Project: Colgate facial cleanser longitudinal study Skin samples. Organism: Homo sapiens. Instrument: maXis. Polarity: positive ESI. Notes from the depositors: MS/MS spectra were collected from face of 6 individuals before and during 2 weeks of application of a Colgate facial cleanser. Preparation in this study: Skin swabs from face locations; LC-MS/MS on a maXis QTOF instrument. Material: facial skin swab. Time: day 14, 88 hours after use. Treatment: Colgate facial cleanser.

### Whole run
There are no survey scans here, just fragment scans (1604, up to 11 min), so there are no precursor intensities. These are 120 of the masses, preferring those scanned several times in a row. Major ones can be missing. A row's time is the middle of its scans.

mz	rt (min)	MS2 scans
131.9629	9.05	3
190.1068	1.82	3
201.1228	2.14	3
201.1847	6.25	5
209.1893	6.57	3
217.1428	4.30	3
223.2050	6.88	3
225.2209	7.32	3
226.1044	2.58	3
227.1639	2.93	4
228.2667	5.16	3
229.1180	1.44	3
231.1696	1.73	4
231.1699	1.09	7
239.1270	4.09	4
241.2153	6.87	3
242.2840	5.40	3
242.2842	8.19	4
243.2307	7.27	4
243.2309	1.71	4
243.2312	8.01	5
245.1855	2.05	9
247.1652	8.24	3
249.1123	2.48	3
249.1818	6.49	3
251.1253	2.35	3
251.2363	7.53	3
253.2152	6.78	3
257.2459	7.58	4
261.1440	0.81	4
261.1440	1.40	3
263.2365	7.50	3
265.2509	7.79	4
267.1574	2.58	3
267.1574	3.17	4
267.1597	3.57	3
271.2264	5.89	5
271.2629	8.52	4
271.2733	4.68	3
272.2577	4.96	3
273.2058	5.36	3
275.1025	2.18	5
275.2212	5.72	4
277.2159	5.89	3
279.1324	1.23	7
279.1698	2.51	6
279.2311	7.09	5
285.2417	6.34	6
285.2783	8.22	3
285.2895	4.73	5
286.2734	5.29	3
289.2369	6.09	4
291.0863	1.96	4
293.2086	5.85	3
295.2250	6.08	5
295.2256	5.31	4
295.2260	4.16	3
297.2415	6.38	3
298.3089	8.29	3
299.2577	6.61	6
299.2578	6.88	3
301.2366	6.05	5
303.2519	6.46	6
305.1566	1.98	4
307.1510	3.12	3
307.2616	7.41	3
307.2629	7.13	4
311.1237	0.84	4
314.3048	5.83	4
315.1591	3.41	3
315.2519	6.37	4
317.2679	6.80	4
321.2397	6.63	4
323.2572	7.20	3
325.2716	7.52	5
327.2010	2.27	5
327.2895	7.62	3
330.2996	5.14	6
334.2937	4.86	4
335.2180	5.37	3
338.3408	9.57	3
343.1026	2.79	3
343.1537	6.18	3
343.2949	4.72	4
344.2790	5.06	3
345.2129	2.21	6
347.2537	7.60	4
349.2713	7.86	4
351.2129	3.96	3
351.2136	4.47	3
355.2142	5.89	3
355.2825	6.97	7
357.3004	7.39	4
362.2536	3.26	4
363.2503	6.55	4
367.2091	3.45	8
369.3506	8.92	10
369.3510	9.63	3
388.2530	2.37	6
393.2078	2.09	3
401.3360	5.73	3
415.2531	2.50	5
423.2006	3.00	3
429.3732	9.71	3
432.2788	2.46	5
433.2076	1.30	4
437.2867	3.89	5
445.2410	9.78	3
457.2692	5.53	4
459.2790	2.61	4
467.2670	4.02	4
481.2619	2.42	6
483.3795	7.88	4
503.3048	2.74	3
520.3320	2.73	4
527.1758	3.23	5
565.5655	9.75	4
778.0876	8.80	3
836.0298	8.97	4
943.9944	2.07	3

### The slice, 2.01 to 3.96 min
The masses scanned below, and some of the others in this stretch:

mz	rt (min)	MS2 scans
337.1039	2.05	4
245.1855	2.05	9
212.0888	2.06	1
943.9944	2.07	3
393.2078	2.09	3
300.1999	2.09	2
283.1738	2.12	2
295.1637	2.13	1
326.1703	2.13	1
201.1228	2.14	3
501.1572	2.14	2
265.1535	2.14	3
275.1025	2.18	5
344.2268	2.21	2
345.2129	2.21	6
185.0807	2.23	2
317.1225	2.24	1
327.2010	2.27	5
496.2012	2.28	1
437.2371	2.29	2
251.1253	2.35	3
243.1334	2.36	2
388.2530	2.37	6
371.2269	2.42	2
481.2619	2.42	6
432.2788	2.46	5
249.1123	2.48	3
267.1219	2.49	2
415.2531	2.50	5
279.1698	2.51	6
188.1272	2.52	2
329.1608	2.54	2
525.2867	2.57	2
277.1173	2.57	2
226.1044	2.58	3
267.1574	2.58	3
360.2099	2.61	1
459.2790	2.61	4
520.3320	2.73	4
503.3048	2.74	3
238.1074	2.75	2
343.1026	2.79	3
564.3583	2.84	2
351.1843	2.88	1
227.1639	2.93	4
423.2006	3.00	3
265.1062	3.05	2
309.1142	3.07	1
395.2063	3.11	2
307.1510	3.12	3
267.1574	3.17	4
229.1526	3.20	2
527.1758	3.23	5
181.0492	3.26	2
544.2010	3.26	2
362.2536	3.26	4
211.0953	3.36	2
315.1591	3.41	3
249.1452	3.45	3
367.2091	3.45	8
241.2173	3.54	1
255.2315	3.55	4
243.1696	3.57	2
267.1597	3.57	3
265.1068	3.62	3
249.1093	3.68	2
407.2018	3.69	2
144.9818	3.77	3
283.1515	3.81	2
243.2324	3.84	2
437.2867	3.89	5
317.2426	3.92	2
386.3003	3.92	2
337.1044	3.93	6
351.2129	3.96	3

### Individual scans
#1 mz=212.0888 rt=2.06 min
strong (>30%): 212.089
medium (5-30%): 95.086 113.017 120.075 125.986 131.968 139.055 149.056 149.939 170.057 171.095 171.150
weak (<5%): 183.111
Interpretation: Ion formula probably C8H15NNaO4+. A better scan would help confirm this.

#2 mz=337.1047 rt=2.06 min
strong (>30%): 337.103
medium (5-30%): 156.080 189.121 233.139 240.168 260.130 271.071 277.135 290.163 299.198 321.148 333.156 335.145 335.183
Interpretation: Ion formula probably C18H18NaO5+. This ion alone may not settle the call.

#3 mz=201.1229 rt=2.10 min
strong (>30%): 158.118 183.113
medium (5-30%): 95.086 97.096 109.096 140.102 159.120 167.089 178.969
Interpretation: The ion is C9H17N2O3+. A better scan would help confirm this.
Peak formulas, by exact mass:
183.113 C9H15N2O2+
158.118 C8H16NO2+
95.086 C7H11+

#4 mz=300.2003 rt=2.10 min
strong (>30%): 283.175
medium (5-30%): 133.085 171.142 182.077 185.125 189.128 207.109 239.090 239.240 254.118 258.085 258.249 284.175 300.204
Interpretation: [M+NH4]+ of C12H26O7, probably Hexaethylene glycol, OCCOCCOCCOCCOCCOCCO. A better scan would help confirm this.
Peak formulas, by exact mass:
300.204 C12H30NO7+ (precursor)
283.175 C12H27O7+
133.085 C6H13O3+ (piece *CCOCCOCCO)
Candidates for C12H26O7 [M+NH4]+, with the chance of each:
Hexaethylene glycol, OCCOCCOCCOCCOCCOCCO 0.89
not listed 0.11

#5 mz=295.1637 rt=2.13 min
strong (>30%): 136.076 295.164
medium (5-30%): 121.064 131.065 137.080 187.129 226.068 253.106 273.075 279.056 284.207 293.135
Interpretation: Ion C15H23N2O4+, likely [M+H]+ of C15H22N2O4; structure open.
Peak formulas, by exact mass:
295.164 C15H23N2O4+ (precursor)
136.076 C8H10NO+
121.064 C8H9O+
Candidates for C15H22N2O4 [M+H]+, with the chance of each:
H-Tyr-Leu-OH, CC(C)CC(NC(=O)C(N)Cc1ccc(O)cc1)C(=O)O 0.08
H-Leu-Tyr-OH, CC(C)CC(N)C(=O)NC(Cc1ccc(O)cc1)C(=O)O 0.03
not listed 0.89

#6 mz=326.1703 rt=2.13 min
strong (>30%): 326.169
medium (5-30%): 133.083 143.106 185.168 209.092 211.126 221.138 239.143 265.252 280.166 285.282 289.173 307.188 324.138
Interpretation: Ion formula probably C15H24N3O5+. A better scan would help confirm this.

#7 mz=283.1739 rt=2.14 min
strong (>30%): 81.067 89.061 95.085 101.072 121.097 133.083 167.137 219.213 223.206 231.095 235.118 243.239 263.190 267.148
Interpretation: Comes out with scan 4, and together they fit one molecule, C12H26O7, as [M+NH4]+ there and [M+H]+ here. Without that clue: Fragments with one fitting formula: 101.072 C4H9N2O+, 95.085 C7H11+.

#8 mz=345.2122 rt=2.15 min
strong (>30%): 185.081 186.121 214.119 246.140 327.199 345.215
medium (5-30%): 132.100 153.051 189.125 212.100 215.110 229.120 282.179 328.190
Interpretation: Ion formula probably C15H29N4O5+. A better scan would help confirm this.
Peak formulas, by exact mass:
345.215 C15H29N4O5+ (precursor)
282.179 C14H24N3O3+
229.120 C10H17N2O4+
214.119 C9H16N3O3+
153.051 C3H9N2O5+

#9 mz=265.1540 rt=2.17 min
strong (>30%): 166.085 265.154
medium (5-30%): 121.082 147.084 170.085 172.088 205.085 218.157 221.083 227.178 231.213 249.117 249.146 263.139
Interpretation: Ion formula probably C14H21N2O3+. A better scan would help confirm this.

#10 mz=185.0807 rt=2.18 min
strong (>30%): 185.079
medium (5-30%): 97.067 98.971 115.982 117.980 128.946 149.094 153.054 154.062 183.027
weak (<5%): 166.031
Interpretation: Ion C9H13O4+, likely [M+H]+ of C9H12O4; structure open.

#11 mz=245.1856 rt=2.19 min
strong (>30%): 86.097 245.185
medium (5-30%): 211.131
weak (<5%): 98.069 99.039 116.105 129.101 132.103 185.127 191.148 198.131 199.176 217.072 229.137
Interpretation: Tentatively Leucylleucine, CC(C)CC(N)C(=O)NC(CC(C)C)C(=O)O or a related isomer (C12H24N2O3, [M+H]+).
Peak formulas, by exact mass:
245.185 C12H25N2O3+ (precursor)
185.127 C9H17N2O2+
132.103 C6H14NO2+
129.101 C6H13N2O+
86.097 C5H12N+
Candidates for C12H24N2O3 [M+H]+, with the chance of each:
Leucylleucine, CC(C)CC(N)C(=O)NC(CC(C)C)C(=O)O 0.17
H-Leu-Ile-OH, CCC(C)C(NC(=O)C(N)CC(C)C)C(=O)O 0.13
2-(2-aminohexanoylamino)-4-methylpentanoic acid, CCCCC(N)C(=O)NC(CC(C)C)C(=O)O 0.11
H-Ile-Leu-OH, CCC(C)C(N)C(=O)NC(CC(C)C)C(=O)O 0.04
not listed 0.55

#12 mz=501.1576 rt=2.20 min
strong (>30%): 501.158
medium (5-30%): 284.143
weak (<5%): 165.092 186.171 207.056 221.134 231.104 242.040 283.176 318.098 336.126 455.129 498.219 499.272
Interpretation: Ion formula probably C20H30NaO13+. A better scan would help confirm this.

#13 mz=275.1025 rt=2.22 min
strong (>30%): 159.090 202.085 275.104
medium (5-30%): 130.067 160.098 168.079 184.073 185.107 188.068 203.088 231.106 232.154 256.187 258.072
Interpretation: Ranked ion formulas (unconfirmed): C14H15N2O4+ 0.86. Top candidate: [M+H]+ of C14H14N2O4. Assuming C14H15N2O4+: fragment formulas: 202.085 C12H12NO2+, 185.107 C12H13N2+, 168.079 C12H10N+, 159.090 C10H11N2+.

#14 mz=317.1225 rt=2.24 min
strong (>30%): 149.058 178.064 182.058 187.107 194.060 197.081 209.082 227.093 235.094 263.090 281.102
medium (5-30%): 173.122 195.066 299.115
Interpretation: Ion formula probably C14H21O8+.
Peak formulas, by exact mass:
281.102 C14H17O6+
263.090 C14H15O5+
235.094 C13H15O4+
209.082 C11H13O4+
197.081 C10H13O4+
149.058 C9H9O2+

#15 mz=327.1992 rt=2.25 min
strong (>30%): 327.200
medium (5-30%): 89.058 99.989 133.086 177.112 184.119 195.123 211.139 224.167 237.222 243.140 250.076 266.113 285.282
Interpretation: [M+H]+ of C14H30O8; best candidate, uncertain: heptaethylene glycol, OCCOCCOCCOCCOCCOCCOCCO.

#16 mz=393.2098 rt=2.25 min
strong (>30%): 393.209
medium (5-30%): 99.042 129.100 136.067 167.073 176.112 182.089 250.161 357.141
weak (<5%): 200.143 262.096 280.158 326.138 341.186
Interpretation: The ion is C16H34NaO9+. This ion alone may not settle the call.

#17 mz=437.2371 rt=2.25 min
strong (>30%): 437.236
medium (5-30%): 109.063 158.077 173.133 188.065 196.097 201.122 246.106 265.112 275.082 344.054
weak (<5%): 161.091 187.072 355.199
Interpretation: Ion formula probably C18H38NaO10+. This ion alone may not settle the call.

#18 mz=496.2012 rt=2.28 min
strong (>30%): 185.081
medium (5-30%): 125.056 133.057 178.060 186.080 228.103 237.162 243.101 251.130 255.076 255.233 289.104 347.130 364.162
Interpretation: Ion formula probably C20H34NO13+.
Peak formulas, by exact mass:
364.162 C15H26NO9+
255.233 C16H31O2+
243.101 C15H15O3+
237.162 C18H21+
228.103 C14H14NO2+
185.081 C9H13O4+

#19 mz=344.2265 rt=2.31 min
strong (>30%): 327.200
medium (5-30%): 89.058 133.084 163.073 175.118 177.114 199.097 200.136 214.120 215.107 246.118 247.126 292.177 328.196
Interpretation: Appears at about the same time as scan 15, and together they fit one molecule, C14H30O8, as [M+H]+ there and [M+NH4]+ here. [M+NH4]+ of C14H30O8; best candidate, uncertain: heptaethylene glycol, OCCOCCOCCOCCOCCOCCOCCO. A better scan would help confirm this.
Peak formulas, by exact mass:
328.196 C13H30NO8+
327.200 C14H31O8+
Candidates for C14H30O8 [M+NH4]+, with the chance of each:
heptaethylene glycol, OCCOCCOCCOCCOCCOCCOCCO 0.56
not listed 0.44

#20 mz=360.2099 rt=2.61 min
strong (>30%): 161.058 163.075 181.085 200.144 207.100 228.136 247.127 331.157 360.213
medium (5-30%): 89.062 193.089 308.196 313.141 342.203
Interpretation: Ion formula probably C16H30N3O6+. The call may need more than this one scan.

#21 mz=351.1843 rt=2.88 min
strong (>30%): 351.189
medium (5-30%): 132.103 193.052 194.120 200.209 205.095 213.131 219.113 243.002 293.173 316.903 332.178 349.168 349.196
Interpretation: Fragments with one fitting formula: 132.103 C6H14NO2+.

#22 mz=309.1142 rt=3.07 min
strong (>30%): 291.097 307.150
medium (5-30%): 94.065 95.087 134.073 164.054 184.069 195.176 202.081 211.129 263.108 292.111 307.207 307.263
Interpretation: Ion formula probably C19H17O4+. A better scan would help confirm this. Much of the strong signal is not assigned to this ion.

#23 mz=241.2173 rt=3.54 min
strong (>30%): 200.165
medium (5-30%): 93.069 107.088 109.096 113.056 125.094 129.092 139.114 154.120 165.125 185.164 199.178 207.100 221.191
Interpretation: Ion formula probably C15H29O2+. A better scan would help confirm this. Much of the strong signal is not assigned to this ion.

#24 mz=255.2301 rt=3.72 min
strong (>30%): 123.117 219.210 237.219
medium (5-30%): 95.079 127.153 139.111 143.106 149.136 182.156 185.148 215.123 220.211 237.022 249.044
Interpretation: Losses from the precursor: H2O to 237.219, 2 H2O to 219.210.

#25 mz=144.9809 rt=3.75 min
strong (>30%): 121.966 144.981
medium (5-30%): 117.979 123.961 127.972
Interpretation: Ion formula probably C2H7ClO3P+. A better scan would help confirm this.

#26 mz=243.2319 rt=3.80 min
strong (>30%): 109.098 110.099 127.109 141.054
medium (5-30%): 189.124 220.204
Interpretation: Ion formula probably C15H31O2+. A better scan would help confirm this.

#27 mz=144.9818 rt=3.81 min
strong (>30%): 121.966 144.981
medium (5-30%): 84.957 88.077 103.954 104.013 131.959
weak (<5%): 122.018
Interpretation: Likely inorganic or metal-containing ion.

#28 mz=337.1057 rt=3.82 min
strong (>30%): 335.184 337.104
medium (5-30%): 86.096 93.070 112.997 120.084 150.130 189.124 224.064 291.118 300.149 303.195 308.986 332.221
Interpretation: Fragments with one fitting formula: 93.070 C7H9+, 86.096 C5H12N+.

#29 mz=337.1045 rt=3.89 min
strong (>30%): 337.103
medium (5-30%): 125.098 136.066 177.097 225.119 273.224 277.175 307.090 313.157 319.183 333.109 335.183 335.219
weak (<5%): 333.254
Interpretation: Ion formula probably C18H18NaO5+. This ion alone may not settle the call.

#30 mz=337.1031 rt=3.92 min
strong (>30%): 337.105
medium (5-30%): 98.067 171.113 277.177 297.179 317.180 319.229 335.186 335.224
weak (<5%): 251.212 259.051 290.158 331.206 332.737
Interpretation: Ion formula probably C18H18NaO5+. This ion alone may not settle the call.

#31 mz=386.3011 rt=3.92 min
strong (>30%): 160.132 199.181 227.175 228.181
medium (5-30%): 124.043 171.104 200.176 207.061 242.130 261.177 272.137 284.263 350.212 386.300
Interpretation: Ion formula probably C20H40N3O4+.
Peak formulas, by exact mass:
386.300 C20H40N3O4+ (precursor)
227.175 C12H23N2O2+
200.176 C10H22N3O+
199.181 C11H23N2O+
160.132 C8H18NO2+
Candidates for C20H39N3O4 [M+H]+, with the chance of each:
CCOC(=O)C(CC(C)C)NC(=O)C(CC(C)C)NC(=O)C(N)CC(C)C (in silico) 0.05
CCOC(=O)C(NC(=O)C(NC(=O)C(N)C(C)CC)C(C)CC)C(C)CC (in silico) 0.03
CCOC(=O)C(NC(=O)C(CC(C)C)NC(=O)C(N)CC(C)C)C(C)CC (in silico) 0.03
not listed 0.89

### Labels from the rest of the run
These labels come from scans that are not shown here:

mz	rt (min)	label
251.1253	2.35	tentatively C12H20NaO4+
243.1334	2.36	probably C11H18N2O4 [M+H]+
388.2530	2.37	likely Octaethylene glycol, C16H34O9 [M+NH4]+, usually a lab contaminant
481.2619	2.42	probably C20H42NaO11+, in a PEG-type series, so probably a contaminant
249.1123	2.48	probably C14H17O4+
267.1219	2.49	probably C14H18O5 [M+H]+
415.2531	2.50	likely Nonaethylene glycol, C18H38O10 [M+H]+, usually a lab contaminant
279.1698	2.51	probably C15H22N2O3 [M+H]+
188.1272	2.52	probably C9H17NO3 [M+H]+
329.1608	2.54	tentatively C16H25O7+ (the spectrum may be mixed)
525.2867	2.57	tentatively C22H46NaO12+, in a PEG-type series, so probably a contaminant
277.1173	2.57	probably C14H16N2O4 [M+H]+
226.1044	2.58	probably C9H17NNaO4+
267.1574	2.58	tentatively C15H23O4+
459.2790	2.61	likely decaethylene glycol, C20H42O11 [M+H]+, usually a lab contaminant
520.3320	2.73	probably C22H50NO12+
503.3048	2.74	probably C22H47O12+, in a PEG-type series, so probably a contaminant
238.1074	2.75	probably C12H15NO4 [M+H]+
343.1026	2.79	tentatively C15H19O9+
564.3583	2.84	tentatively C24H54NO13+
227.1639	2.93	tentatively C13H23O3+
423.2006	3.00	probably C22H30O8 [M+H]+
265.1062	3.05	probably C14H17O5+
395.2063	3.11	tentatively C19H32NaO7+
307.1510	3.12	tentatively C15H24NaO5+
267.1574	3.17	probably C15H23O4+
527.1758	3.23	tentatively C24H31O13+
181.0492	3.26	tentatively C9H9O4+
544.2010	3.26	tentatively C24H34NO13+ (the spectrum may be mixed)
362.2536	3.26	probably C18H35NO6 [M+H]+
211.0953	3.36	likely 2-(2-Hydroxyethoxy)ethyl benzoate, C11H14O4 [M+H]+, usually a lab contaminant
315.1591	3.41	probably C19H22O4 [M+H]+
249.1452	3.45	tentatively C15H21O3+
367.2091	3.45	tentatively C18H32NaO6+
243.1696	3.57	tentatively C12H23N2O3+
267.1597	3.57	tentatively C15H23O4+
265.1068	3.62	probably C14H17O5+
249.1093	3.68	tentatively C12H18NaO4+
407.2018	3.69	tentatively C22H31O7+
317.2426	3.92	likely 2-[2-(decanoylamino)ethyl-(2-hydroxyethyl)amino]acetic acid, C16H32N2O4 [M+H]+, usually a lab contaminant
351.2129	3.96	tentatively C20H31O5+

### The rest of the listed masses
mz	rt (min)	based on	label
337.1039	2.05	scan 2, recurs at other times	tentatively C18H18NaO5+ (perhaps background, or a peak's tail)
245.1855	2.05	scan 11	tentatively Leucylleucine or an isomer, C12H24N2O3 [M+H]+
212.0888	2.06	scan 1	tentatively C8H15NNaO4+
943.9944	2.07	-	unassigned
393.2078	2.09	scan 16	probably C16H34NaO9+, in a PEG-type series, so probably a contaminant
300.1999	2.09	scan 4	likely Hexaethylene glycol, C12H26O7 [M+NH4]+, usually a lab contaminant
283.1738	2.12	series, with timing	probably [M+H]+ of the molecule that gives 300.1999 (likely Hexaethylene glycol), usually a lab contaminant
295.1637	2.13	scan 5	probably C15H22N2O4 [M+H]+
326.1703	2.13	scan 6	tentatively C15H24N3O5+
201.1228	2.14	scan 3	probably C9H17N2O3+
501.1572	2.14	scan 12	tentatively C20H30NaO13+
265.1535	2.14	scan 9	tentatively C14H21N2O3+
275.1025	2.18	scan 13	unassigned
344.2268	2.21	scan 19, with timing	probably [M+NH4]+ of the molecule that gives 327.2010 (tentatively heptaethylene glycol), usually a lab contaminant
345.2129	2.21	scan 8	tentatively C15H29N4O5+
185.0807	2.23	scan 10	probably C9H12O4 [M+H]+
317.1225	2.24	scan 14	tentatively C14H21O8+
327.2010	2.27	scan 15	tentatively heptaethylene glycol, C14H30O8 [M+H]+, usually a lab contaminant
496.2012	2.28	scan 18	tentatively C20H34NO13+
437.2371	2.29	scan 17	tentatively C18H38NaO10+, in a PEG-type series, so probably a contaminant
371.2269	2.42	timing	probably [M+H]+ of the molecule that gives 388.2530 (likely Octaethylene glycol), usually a lab contaminant
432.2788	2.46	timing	probably [M+NH4]+ of the molecule that gives 415.2531 (likely Nonaethylene glycol), usually a lab contaminant
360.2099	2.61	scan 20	tentatively C16H30N3O6+
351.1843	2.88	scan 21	unassigned
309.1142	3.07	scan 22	tentatively C19H17O4+ (the spectrum may be mixed)
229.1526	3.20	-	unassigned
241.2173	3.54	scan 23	tentatively C15H29O2+ (the spectrum may be mixed)
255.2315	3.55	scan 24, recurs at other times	unassigned (perhaps background, or a peak's tail)
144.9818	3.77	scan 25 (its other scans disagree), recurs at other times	tentatively C2H7ClO3P+ (perhaps background, or a peak's tail)
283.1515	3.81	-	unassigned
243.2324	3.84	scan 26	tentatively C15H31O2+
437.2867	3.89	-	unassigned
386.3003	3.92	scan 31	tentatively C20H40N3O4+
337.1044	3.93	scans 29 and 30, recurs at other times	tentatively C18H18NaO5+ (perhaps background, or a peak's tail)

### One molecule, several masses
- At 2.09 min, 2 masses probably come from one molecule, likely Hexaethylene glycol (C12H26O7), usually a lab contaminant: 300.1999 [M+NH4]+ and 283.1738 [M+H]+.
- At 2.27 min, 2 masses probably come from one molecule, tentatively heptaethylene glycol (C14H30O8), usually a lab contaminant: 327.2010 [M+H]+ and 344.2268 [M+NH4]+.
- At 2.37 min, 2 masses probably come from one molecule, likely Octaethylene glycol (C16H34O9), usually a lab contaminant: 388.2530 [M+NH4]+ and 371.2269 [M+H]+.
- At 2.50 min, 2 masses probably come from one molecule, likely Nonaethylene glycol (C18H38O10), usually a lab contaminant: 415.2531 [M+H]+ and 432.2788 [M+NH4]+.